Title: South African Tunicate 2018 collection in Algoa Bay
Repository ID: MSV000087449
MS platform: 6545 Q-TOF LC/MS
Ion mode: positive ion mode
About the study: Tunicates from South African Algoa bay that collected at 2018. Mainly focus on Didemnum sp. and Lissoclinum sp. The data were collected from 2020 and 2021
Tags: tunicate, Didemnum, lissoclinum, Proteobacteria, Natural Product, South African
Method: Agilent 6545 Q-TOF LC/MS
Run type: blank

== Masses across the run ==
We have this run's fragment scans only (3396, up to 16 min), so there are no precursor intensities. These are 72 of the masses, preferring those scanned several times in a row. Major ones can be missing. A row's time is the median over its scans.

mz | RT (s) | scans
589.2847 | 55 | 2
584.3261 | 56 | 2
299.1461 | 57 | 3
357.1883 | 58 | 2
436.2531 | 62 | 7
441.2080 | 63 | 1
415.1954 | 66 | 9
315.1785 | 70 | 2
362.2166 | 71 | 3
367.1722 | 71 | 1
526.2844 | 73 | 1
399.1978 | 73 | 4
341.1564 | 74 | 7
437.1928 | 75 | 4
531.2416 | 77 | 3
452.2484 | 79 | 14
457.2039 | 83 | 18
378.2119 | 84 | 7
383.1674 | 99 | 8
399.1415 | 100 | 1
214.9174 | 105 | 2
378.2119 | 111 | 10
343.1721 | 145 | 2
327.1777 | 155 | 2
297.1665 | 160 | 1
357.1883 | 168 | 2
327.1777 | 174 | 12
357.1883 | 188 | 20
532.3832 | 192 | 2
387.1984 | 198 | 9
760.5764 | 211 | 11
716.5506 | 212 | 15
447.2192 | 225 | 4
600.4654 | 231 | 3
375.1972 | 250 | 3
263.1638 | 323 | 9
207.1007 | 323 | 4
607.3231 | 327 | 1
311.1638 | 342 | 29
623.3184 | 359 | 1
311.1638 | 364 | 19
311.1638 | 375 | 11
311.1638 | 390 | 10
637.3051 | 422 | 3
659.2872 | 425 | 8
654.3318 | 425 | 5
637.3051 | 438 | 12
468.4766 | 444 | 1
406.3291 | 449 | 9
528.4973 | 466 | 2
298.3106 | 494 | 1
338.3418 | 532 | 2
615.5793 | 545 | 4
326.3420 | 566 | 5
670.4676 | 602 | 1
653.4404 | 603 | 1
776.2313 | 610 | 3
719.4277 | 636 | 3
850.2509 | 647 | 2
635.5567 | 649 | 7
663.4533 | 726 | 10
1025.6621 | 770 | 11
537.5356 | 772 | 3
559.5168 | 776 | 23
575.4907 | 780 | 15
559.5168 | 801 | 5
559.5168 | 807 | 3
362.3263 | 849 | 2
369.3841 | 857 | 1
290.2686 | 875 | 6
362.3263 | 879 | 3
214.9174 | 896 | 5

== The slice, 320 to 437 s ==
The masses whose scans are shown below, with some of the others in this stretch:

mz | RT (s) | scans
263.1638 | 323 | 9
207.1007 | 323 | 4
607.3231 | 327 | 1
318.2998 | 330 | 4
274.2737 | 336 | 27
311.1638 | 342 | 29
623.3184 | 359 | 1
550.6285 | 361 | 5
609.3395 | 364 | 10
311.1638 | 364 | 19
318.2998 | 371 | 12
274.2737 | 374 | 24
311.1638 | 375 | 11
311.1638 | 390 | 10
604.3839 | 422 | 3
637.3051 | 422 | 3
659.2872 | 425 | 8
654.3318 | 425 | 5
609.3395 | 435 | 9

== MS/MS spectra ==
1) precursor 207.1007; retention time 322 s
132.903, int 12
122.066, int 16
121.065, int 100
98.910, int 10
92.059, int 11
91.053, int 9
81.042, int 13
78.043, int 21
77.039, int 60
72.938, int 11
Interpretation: Ion formula probably C12H15O3+. A better scan would help confirm this. Confidence 0.90.
Peaks: 77.039 C6H5+ | 121.065 C8H9O+ loss of C4H6O2

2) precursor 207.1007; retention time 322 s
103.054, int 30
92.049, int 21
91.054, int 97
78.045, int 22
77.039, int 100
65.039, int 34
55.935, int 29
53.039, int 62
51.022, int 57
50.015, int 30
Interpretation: Ion formula probably C12H15O3+. A better scan would help confirm this. Confidence 0.84.
Peaks: 50.015 C4H2+• | 51.022 C4H3+ | 53.039 C4H5+ | 65.039 C5H5+ | 77.039 C6H5+ | 91.054 C7H7+ | 103.054 C8H7+

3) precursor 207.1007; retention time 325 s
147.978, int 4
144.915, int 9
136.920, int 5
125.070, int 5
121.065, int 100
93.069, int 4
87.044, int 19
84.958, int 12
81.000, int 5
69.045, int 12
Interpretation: Ion formula probably C12H15O3+. A better scan would help confirm this. Confidence 0.73.
Peaks: 87.044 C4H7O2+ | 93.069 C7H9+ | 121.065 C8H9O+ loss of C4H6O2

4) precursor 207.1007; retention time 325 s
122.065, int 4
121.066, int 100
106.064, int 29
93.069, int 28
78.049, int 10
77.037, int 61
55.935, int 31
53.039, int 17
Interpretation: Ion C12H15O3+, likely [M+H]+ of C12H14O3; structure open. A better scan would help confirm this. Confidence 0.72.
Peaks: 53.039 C4H5+ | 93.069 C7H9+ | 121.066 C8H9O+ loss of C4H6O2

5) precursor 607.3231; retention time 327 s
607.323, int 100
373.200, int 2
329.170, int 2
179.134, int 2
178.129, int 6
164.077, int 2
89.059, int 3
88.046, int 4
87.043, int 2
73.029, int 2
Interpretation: Ion formula probably C34H48NaO8+. Another ion of the same compound would help confirm this.

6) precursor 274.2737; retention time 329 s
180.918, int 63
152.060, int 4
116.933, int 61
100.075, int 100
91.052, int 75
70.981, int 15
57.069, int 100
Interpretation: Composition C16H36NO2+; not identified further. Much of the strong signal is not assigned to this ion.

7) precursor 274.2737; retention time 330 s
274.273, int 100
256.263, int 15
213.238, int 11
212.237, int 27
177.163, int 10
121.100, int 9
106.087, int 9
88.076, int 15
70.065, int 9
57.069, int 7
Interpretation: Ion C16H36NO2+, likely [M+H]+ of C16H35NO2; structure open. A better scan would help confirm this. Confidence 0.87.
Candidates, with the chance of each: 0.39 Lauryldiethanolamine, CCCCCCCCCCCCN(CCO)CCO as [M+H]+ | 0.10 Palmitic acid, CCCCCCCCCCCCCCCC(=O)O as [M+NH4]+ | 0.51 not listed
Peaks: 57.069 C4H9+ | 70.065 C4H8N+ | 88.076 C4H10NO+ | 106.087 C4H12NO2+ | 121.100 C9H13+ | 212.237 C14H30N+ loss of C2H6O2 | 256.263 C16H34NO+ loss of H2O | 274.273 C16H36NO2+ precursor

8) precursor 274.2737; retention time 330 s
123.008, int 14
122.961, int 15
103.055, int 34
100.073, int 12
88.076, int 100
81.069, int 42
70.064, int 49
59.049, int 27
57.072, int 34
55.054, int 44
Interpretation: Ion C16H36NO2+, likely [M+H]+ of C16H35NO2; structure open. A better scan would help confirm this. Confidence 0.89.
Candidates, with the chance of each: 0.29 Lauryldiethanolamine, CCCCCCCCCCCCN(CCO)CCO as [M+H]+ | 0.08 Ethyl myristate, CCCCCCCCCCCCCC(=O)OCC as [M+NH4]+ | 0.63 not listed
Peaks: 55.054 C4H7+ | 59.049 C3H7O+ | 70.064 C4H8N+ | 81.069 C6H9+ | 88.076 C4H10NO+

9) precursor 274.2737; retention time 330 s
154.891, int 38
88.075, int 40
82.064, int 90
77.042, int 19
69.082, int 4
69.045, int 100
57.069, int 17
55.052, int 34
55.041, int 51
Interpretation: Ion formula probably C16H36NO2+.

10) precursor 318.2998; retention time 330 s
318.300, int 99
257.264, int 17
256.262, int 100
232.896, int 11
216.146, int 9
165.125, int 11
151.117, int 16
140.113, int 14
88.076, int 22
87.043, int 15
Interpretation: Ion formula probably C18H40NO3+.

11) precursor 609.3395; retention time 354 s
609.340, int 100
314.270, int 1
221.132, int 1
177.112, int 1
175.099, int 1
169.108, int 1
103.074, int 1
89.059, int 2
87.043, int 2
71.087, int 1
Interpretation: Ion formula probably C34H50NaO8+. A better scan would help confirm this.

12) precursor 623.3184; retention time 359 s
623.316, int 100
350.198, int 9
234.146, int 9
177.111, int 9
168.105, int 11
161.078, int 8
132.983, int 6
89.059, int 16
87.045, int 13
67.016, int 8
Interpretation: Ion formula probably C34H48NaO9+. A better scan would help confirm this. Confidence 0.73.
Peaks: 67.016 C2H4NaO+ | 87.045 C4H7O2+ | 623.316 C34H48NaO9+ precursor

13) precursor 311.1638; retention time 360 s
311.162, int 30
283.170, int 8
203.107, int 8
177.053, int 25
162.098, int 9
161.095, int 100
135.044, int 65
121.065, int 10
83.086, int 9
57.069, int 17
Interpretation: Avobenzone, COc1ccc(C(=O)CC(=O)c2ccc(C(C)(C)C)cc2)cc1; C20H22O3, [M+H]+. No standard was run. Confidence 0.92. Likely class: Linear 1,3-diarylpropanoids.
Candidates for C20H22O3 [M+H]+, with the chance of each: 0.92 Avobenzone, COc1ccc(C(=O)CC(=O)c2ccc(C(C)(C)C)cc2)cc1 | 0.08 not listed
Peaks: 57.069 C4H9+ | 83.086 C6H11+ | 121.065 C8H9O+ | 135.044 C8H7O2+ methylenedioxybenzyl or methoxybenzoyl | 161.095 C11H13O+ | 203.107 C13H15O2+ | 283.170 C19H23O2+ loss of CO | 311.162 C20H23O3+ precursor

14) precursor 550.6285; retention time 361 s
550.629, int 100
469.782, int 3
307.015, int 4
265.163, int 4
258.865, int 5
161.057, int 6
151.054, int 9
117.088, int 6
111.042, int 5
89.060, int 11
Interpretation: Ion formula probably C38H80N+.

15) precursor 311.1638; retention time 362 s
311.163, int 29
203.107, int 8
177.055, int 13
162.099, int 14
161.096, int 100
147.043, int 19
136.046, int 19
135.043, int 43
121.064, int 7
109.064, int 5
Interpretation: Level 3: C20H22O3 | [M+H]+ | Avobenzone or isomer | COc1ccc(C(=O)CC(=O)c2ccc(C(C)(C)C)cc2)cc1. Class: Phenylpropanoids and polyketides / Linear 1,3-diarylpropanoids.
Peaks: 135.043 C8H7O2+ | 147.043 C9H7O2+ | 161.096 C11H13O+ | 177.055 C10H9O3+ | 203.107 C13H15O2+ | 311.163 C20H23O3+ precursor

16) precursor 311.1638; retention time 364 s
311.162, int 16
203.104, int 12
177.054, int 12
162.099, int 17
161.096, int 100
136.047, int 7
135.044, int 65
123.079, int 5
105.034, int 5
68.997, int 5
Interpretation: Avobenzone, COc1ccc(C(=O)CC(=O)c2ccc(C(C)(C)C)cc2)cc1; C20H22O3, [M+H]+. No standard was run. Confidence 0.96. Likely class: Linear 1,3-diarylpropanoids.
Candidates for C20H22O3 [M+H]+, with the chance of each: 0.96 Avobenzone, COc1ccc(C(=O)CC(=O)c2ccc(C(C)(C)C)cc2)cc1 | 0.04 not listed
Peaks: 68.997 C3HO2+ | 105.034 C7H5O+ benzoyl | 135.044 C8H7O2+ methylenedioxybenzyl or methoxybenzoyl | 161.096 C11H13O+ | 177.054 C10H9O3+ | 311.162 C20H23O3+ precursor

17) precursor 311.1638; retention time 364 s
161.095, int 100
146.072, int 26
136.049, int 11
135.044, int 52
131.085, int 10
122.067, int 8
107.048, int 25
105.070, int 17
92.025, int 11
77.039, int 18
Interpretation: [M+H]+ of C20H22O3. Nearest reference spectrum Avobenzone, COc1ccc(C(=O)CC(=O)c2ccc(C(C)(C)C)cc2)cc1; the fit is partial, so an isomer is as likely. Belongs to Linear 1,3-diarylpropanoids.
Peaks: 77.039 C6H5+ | 92.025 C6H4O+• | 105.070 C8H9+ | 107.048 C7H7O+ | 131.085 C10H11+ | 135.044 C8H7O2+ | 146.072 C10H10O+• | 161.095 C11H13O+

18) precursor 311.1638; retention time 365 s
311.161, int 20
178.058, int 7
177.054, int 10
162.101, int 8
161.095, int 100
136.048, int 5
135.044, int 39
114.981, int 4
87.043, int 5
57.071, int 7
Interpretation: Avobenzone, COc1ccc(C(=O)CC(=O)c2ccc(C(C)(C)C)cc2)cc1; C20H22O3, [M+H]+. No standard was run. Confidence 0.95. Likely class: Linear 1,3-diarylpropanoids.
Candidates for C20H22O3 [M+H]+, with the chance of each: 0.95 Avobenzone, COc1ccc(C(=O)CC(=O)c2ccc(C(C)(C)C)cc2)cc1 | 0.05 not listed
Peaks: 135.044 C8H7O2+ methylenedioxybenzyl or methoxybenzoyl | 161.095 C11H13O+ | 177.054 C10H9O3+ | 311.161 C20H23O3+ precursor

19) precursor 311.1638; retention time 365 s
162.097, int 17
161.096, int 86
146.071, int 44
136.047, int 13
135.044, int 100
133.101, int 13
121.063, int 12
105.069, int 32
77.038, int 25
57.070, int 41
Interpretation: Avobenzone, COc1ccc(C(=O)CC(=O)c2ccc(C(C)(C)C)cc2)cc1; C20H22O3, [M+H]+. No standard was run. Confidence 0.98. Likely class: Linear 1,3-diarylpropanoids.
Candidates for C20H22O3 [M+H]+, with the chance of each: 0.98 Avobenzone, COc1ccc(C(=O)CC(=O)c2ccc(C(C)(C)C)cc2)cc1 | 0.02 not listed
Peaks: 57.070 C4H9+ | 77.038 C6H5+ phenyl | 133.101 C10H13+ | 135.044 C8H7O2+ methylenedioxybenzyl or methoxybenzoyl | 161.096 C11H13O+

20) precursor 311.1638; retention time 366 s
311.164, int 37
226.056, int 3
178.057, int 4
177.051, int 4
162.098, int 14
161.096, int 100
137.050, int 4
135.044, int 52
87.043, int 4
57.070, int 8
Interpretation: Avobenzone, COc1ccc(C(=O)CC(=O)c2ccc(C(C)(C)C)cc2)cc1; C20H22O3, [M+H]+. No standard was run. Confidence 0.96.
Candidates for C20H22O3 [M+H]+, with the chance of each: 0.96 Avobenzone, COc1ccc(C(=O)CC(=O)c2ccc(C(C)(C)C)cc2)cc1 | 0.04 not listed
Peaks: 57.070 C4H9+ | 135.044 C8H7O2+ methylenedioxybenzyl or methoxybenzoyl | 161.096 C11H13O+ | 311.164 C20H23O3+ precursor

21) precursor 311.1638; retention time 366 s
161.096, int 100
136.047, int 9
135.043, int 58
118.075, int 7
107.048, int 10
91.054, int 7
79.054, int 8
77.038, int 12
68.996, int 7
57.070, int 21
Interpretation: Level 3: C20H22O3 | [M+H]+ | Avobenzone or isomer | COc1ccc(C(=O)CC(=O)c2ccc(C(C)(C)C)cc2)cc1. Belongs to Linear 1,3-diarylpropanoids.
Peaks: 57.070 C4H9+ | 68.996 C3HO2+ | 77.038 C6H5+ | 79.054 C6H7+ | 91.054 C7H7+ | 107.048 C7H7O+ | 135.043 C8H7O2+ | 161.096 C11H13O+

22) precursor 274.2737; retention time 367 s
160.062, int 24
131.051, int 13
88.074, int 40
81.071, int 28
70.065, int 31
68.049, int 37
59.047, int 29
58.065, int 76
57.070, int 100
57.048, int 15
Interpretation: Ion C16H36NO2+, likely [M+H]+ of C16H35NO2; structure open. Confidence 0.92.
Peaks: 57.070 C4H9+ | 58.065 C3H8N+ | 68.049 C4H6N+ | 70.065 C4H8N+

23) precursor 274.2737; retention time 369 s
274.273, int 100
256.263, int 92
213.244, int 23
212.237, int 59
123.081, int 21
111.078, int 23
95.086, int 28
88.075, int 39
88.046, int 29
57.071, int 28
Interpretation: Composition C16H36NO2+; not identified further. Confidence 0.97.
Candidates, with the chance of each: 0.30 Lauryldiethanolamine, CCCCCCCCCCCCN(CCO)CCO as [M+H]+ | 0.06 Palmitic acid, CCCCCCCCCCCCCCCC(=O)O as [M+NH4]+ | 0.64 not listed
Peaks: 88.075 C4H10NO+ | 95.086 C7H11+ | 212.237 C14H30N+ loss of C2H6O2 | 256.263 C16H34NO+ loss of H2O | 274.273 C16H36NO2+ precursor

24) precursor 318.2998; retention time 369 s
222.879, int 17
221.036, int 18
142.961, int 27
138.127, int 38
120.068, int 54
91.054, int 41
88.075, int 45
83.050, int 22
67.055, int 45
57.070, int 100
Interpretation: Composition C18H40NO3+; not identified further. Confidence 0.90.
Peaks: 57.070 C4H9+ | 67.055 C5H7+ | 88.075 C4H10NO+ | 91.054 C7H7+ | 138.127 C9H16N+

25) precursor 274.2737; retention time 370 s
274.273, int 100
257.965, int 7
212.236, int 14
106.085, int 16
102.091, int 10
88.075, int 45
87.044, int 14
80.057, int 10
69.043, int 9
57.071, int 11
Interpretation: Composition C16H36NO2+; not identified further. Confidence 0.99.
Peaks: 87.044 C4H7O2+ | 88.075 C4H10NO+ | 102.091 C5H12NO+ | 106.085 C4H12NO2+ | 212.236 C14H30N+ loss of C2H6O2 | 274.273 C16H36NO2+ precursor

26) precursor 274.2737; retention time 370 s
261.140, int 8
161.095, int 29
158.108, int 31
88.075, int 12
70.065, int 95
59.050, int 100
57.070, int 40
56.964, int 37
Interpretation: Ion C16H36NO2+, likely [M+H]+ of C16H35NO2; structure open. Confidence 0.96.
Candidates, with the chance of each: 0.46 Lauryldiethanolamine, CCCCCCCCCCCCN(CCO)CCO as [M+H]+ | 0.08 Ethyl myristate, CCCCCCCCCCCCCC(=O)OCC as [M+NH4]+ | 0.46 not listed
Peaks: 57.070 C4H9+ | 59.050 C3H7O+ | 70.065 C4H8N+ | 88.075 C4H10NO+

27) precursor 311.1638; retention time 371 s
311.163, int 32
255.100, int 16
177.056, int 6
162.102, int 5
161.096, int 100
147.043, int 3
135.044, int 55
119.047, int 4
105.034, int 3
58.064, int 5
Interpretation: [M+H]+, C20H22O3, COc1ccc(C(=O)CC(=O)c2ccc(C(C)(C)C)cc2)cc1, Avobenzone [level 2]. Belongs to Phenylpropanoids and polyketides / Linear 1,3-diarylpropanoids.
Peaks: 105.034 C7H5O+ benzoyl | 135.044 C8H7O2+ methylenedioxybenzyl or methoxybenzoyl | 147.043 C9H7O2+ | 161.096 C11H13O+ | 311.163 C20H23O3+ precursor

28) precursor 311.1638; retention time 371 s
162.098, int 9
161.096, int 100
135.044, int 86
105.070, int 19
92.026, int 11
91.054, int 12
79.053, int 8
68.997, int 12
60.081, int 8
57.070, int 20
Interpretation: Putatively Avobenzone (C20H22O3, [M+H]+): c1(C(C)(C)C)ccc(C(=O)CC(=O)c2ccc(OC)cc2)cc1.
Peaks: 57.070 C4H9+ | 68.997 C3HO2+ | 91.054 C7H7+ | 92.026 C6H4O+• | 105.070 C8H9+ | 135.044 C8H7O2+ methylenedioxybenzyl or methoxybenzoyl | 161.096 C11H13O+

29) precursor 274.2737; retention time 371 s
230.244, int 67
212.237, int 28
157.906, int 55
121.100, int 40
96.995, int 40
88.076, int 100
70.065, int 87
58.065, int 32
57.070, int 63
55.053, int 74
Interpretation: Ion C16H36NO2+, likely [M+H]+ of C16H35NO2; structure open. Confidence 0.92.
Candidates, with the chance of each: 0.44 Lauryldiethanolamine, CCCCCCCCCCCCN(CCO)CCO as [M+H]+ | 0.09 Palmitic acid, CCCCCCCCCCCCCCCC(=O)O as [M+NH4]+ | 0.47 not listed
Peaks: 57.070 C4H9+ | 58.065 C3H8N+ | 70.065 C4H8N+ | 88.076 C4H10NO+ | 212.237 C14H30N+ loss of C2H6O2

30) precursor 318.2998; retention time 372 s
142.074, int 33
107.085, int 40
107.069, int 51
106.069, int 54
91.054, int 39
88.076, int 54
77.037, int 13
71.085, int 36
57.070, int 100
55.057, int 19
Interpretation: Composition C18H40NO3+; not identified further. Confidence 1.00.
Candidates for C18H36O3 [M+NH4]+, with the chance of each: 0.25 2-hydroxyoctadecanoate, CCCCCCCCCCCCCCCCC(O)C(=O)O | 0.04 2-Hydroxyethyl palmitate, CCCCCCCCCCCCCCCC(=O)OCCO | 0.71 not listed
Peaks: 57.070 C4H9+ | 71.085 C5H11+ | 88.076 C4H10NO+ | 91.054 C7H7+ | 107.069 C4H11O3+ | 107.085 C8H11+

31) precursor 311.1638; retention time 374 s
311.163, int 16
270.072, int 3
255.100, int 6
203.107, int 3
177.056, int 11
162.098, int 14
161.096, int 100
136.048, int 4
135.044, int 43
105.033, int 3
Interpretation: [M+H]+, C20H22O3, COc1ccc(C(=O)CC(=O)c2ccc(C(C)(C)C)cc2)cc1, Avobenzone [level 2].
Peaks: 105.033 C7H5O+ benzoyl | 135.044 C8H7O2+ methylenedioxybenzyl or methoxybenzoyl | 161.096 C11H13O+ | 203.107 C13H15O2+ | 255.100 C16H15O3+ loss of C4H8 | 311.163 C20H23O3+ precursor

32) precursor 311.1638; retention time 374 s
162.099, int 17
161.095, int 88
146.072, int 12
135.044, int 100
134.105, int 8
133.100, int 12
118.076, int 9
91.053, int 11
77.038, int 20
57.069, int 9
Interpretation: [M+H]+ of C20H22O3. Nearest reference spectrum Avobenzone, COc1ccc(C(=O)CC(=O)c2ccc(C(C)(C)C)cc2)cc1; the fit is partial, so an isomer is as likely.
Peaks: 57.069 C4H9+ | 77.038 C6H5+ | 91.053 C7H7+ | 133.100 C10H13+ | 135.044 C8H7O2+ | 146.072 C10H10O+• | 161.095 C11H13O+

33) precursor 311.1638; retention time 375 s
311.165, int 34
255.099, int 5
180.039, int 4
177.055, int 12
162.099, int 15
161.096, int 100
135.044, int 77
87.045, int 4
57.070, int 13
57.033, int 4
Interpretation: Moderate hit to Avobenzone, COc1ccc(C(=O)CC(=O)c2ccc(C(C)(C)C)cc2)cc1; C20H22O3 as [M+H]+. The formula is firmer than the structure. Belongs to Phenylpropanoids and polyketides / Linear 1,3-diarylpropanoids.
Peaks: 135.044 C8H7O2+ | 161.096 C11H13O+ | 177.055 C10H9O3+ | 311.165 C20H23O3+ precursor

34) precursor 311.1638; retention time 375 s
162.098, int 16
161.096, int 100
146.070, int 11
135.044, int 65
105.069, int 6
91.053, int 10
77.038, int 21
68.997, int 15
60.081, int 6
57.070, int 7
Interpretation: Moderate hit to Avobenzone, COc1ccc(C(=O)CC(=O)c2ccc(C(C)(C)C)cc2)cc1; C20H22O3 as [M+H]+. The formula is firmer than the structure. Compound class: Linear 1,3-diarylpropanoids.
Peaks: 57.070 C4H9+ | 68.997 C3HO2+ | 77.038 C6H5+ | 91.053 C7H7+ | 135.044 C8H7O2+ | 161.096 C11H13O+

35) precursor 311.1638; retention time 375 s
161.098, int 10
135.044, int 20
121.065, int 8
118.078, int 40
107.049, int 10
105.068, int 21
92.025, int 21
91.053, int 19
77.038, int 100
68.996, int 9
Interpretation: C20H22O3, [M+H]+: Avobenzone or an isomer (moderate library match). C(C)(C)(C)c1ccc(C(=O)CC(=O)c2ccc(OC)cc2)cc1. Belongs to Phenylpropanoids and polyketides > Linear 1,3-diarylpropanoids.
Peaks: 68.996 C3HO2+ | 77.038 C6H5+ | 107.049 C7H7O+ | 118.078 C9H10+• | 135.044 C8H7O2+

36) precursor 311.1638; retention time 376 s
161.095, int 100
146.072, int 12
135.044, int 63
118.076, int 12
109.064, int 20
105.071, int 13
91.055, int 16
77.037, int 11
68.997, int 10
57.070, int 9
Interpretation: [M+H]+, C20H22O3, COc1ccc(C(=O)CC(=O)c2ccc(C(C)(C)C)cc2)cc1, Avobenzone [level 2]. (Phenylpropanoids and polyketides / Linear 1,3-diarylpropanoids).
Peaks: 57.070 C4H9+ | 68.997 C3HO2+ | 91.055 C7H7+ | 109.064 C7H9O+ | 135.044 C8H7O2+ methylenedioxybenzyl or methoxybenzoyl | 146.072 C10H10O+• | 161.095 C11H13O+

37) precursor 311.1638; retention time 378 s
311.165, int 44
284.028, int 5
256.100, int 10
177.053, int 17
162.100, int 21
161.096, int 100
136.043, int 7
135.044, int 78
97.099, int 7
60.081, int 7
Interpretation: Avobenzone, COc1ccc(C(=O)CC(=O)c2ccc(C(C)(C)C)cc2)cc1; C20H22O3, [M+H]+. No standard was run. Confidence 0.95. Likely class: Linear 1,3-diarylpropanoids.
Candidates for C20H22O3 [M+H]+, with the chance of each: 0.95 Avobenzone, COc1ccc(C(=O)CC(=O)c2ccc(C(C)(C)C)cc2)cc1 | 0.05 not listed
Peaks: 135.044 C8H7O2+ methylenedioxybenzyl or methoxybenzoyl | 161.096 C11H13O+ | 311.165 C20H23O3+ precursor

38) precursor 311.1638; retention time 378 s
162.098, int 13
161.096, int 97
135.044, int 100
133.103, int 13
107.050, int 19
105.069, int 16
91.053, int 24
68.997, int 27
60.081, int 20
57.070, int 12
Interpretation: Avobenzone, COc1ccc(C(=O)CC(=O)c2ccc(C(C)(C)C)cc2)cc1; C20H22O3, [M+H]+. No standard was run. Confidence 0.97. Likely class: Linear 1,3-diarylpropanoids.
Candidates for C20H22O3 [M+H]+, with the chance of each: 0.97 Avobenzone, COc1ccc(C(=O)CC(=O)c2ccc(C(C)(C)C)cc2)cc1 | 0.03 not listed
Peaks: 57.070 C4H9+ | 68.997 C3HO2+ | 107.050 C7H7O+ | 135.044 C8H7O2+ methylenedioxybenzyl or methoxybenzoyl | 161.096 C11H13O+

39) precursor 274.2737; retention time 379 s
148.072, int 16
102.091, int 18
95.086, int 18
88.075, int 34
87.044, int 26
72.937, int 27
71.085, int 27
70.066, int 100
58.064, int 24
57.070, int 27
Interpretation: Ion C16H36NO2+, likely [M+H]+ of C16H35NO2; structure open. Confidence 0.91.
Candidates, with the chance of each: 0.44 Lauryldiethanolamine, CCCCCCCCCCCCN(CCO)CCO as [M+H]+ | 0.13 Palmitic acid, CCCCCCCCCCCCCCCC(=O)O as [M+NH4]+ | 0.03 Ethyl myristate, CCCCCCCCCCCCCC(=O)OCC as [M+NH4]+ | 0.40 not listed
Peaks: 57.070 C4H9+ | 70.066 C4H8N+ | 71.085 C5H11+ | 87.044 C4H7O2+ | 88.075 C4H10NO+ | 95.086 C7H11+ | 102.091 C5H12NO+

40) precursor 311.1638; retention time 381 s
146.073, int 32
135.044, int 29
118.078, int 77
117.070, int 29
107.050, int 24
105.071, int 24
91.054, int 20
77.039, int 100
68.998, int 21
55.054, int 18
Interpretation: C20H22O3, [M+H]+: Avobenzone or an isomer (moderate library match). COc1ccc(C(=O)CC(=O)c2ccc(C(C)(C)C)cc2)cc1. Class: Phenylpropanoids and polyketides / Linear 1,3-diarylpropanoids.
Peaks: 68.998 C3HO2+ | 77.039 C6H5+ | 91.054 C7H7+ | 105.071 C8H9+ | 107.050 C7H7O+ | 117.070 C9H9+ | 118.078 C9H10+• | 135.044 C8H7O2+ | 146.073 C10H10O+•

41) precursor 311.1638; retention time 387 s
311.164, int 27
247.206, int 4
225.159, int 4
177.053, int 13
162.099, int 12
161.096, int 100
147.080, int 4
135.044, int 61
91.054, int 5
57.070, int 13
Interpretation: Avobenzone, COc1ccc(C(=O)CC(=O)c2ccc(C(C)(C)C)cc2)cc1; C20H22O3, [M+H]+. No standard was run. Confidence 0.94. Likely class: Linear 1,3-diarylpropanoids.
Candidates for C20H22O3 [M+H]+, with the chance of each: 0.94 Avobenzone, COc1ccc(C(=O)CC(=O)c2ccc(C(C)(C)C)cc2)cc1 | 0.06 not listed
Peaks: 57.070 C4H9+ | 91.054 C7H7+ | 135.044 C8H7O2+ methylenedioxybenzyl or methoxybenzoyl | 161.096 C11H13O+ | 311.164 C20H23O3+ precursor

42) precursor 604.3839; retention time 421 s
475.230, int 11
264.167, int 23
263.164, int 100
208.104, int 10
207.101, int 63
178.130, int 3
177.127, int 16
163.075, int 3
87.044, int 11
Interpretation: Likely Cc1cc(CCC(=O)OCCOCCOCCOC(=O)CCc2cc(C)c(O)c(C(C)(C)C)c2)cc(C(C)(C)C)c1O (C34H50O8, [M+NH4]+). Confidence 0.74. Likely class: Benzene and substituted derivatives.
Candidates for C34H50O8 [M+NH4]+, with the chance of each: 0.74 Cc1cc(CCC(=O)OCCOCCOCCOC(=O)CCc2cc(C)c(O)c(C(C)(C)C)c2)cc(C(C)(C)C)c1O | 0.05 Cc1cc(O)c(C(C)(C)C)cc1CCC(=O)OCCOCCOCCOC(=O)CCc1cc(C(C)(C)C)c(O)cc1C | 0.21 not listed
Peaks: 87.044 C4H7O2+ | 177.127 C12H17O+ | 207.101 C12H15O3+ | 263.164 C16H23O3+ | 475.230 C26H35O8+

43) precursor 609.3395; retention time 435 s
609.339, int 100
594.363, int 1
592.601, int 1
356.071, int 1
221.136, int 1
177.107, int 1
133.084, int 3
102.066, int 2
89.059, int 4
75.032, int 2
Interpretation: Composition C34H50NaO8+; not identified further. Another ion of the same compound would help confirm this.

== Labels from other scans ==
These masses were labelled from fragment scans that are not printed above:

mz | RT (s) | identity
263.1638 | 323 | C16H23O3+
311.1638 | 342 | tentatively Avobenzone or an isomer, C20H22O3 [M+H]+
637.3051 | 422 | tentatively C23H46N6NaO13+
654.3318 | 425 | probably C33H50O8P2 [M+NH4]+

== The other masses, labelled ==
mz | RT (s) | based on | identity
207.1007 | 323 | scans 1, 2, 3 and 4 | probably C12H14O3 [M+H]+
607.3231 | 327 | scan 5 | tentatively C34H48NaO8+
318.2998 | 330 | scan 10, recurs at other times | tentatively C18H40NO3+ (perhaps background, or a peak's tail)
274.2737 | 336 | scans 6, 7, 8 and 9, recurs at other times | probably C16H35NO2 [M+H]+ (perhaps background, or a peak's tail)
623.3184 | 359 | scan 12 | tentatively C34H48NaO9+
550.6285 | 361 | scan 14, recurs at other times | tentatively C38H80N+ (perhaps background, or a peak's tail)
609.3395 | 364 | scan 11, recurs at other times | tentatively C34H50NaO8+ (perhaps background, or a peak's tail)
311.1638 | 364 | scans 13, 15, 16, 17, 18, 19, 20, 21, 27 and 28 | Avobenzone, C20H22O3 [M+H]+
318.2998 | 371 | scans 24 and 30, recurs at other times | C18H40NO3+ (perhaps background, or a peak's tail)
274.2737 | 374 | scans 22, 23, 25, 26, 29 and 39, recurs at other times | probably C16H35NO2 [M+H]+ (perhaps background, or a peak's tail)
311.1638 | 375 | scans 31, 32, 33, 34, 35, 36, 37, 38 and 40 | putatively Avobenzone, C20H22O3 [M+H]+
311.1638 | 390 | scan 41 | Avobenzone, C20H22O3 [M+H]+
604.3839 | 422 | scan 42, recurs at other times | likely Cc1cc(CCC(=O)OCCOCCOCCOC(=O)CCc2cc(C)c(O)c(C(C)(C)C)c2)cc(C(C)(C)C)c1O, C34H50O8 [M+NH4]+, usually a lab contaminant (perhaps background, or a peak's tail)
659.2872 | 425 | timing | probably [M+Na]+ of the molecule that gives 654.3318 (C33H50O8P2)
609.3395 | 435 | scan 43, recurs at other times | probably C34H50NaO8+ (perhaps background, or a peak's tail)

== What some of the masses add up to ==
- At 425 s, 2 masses probably come from one molecule, C33H50O8P2: 654.3318 [M+NH4]+ and 659.2872 [M+Na]+.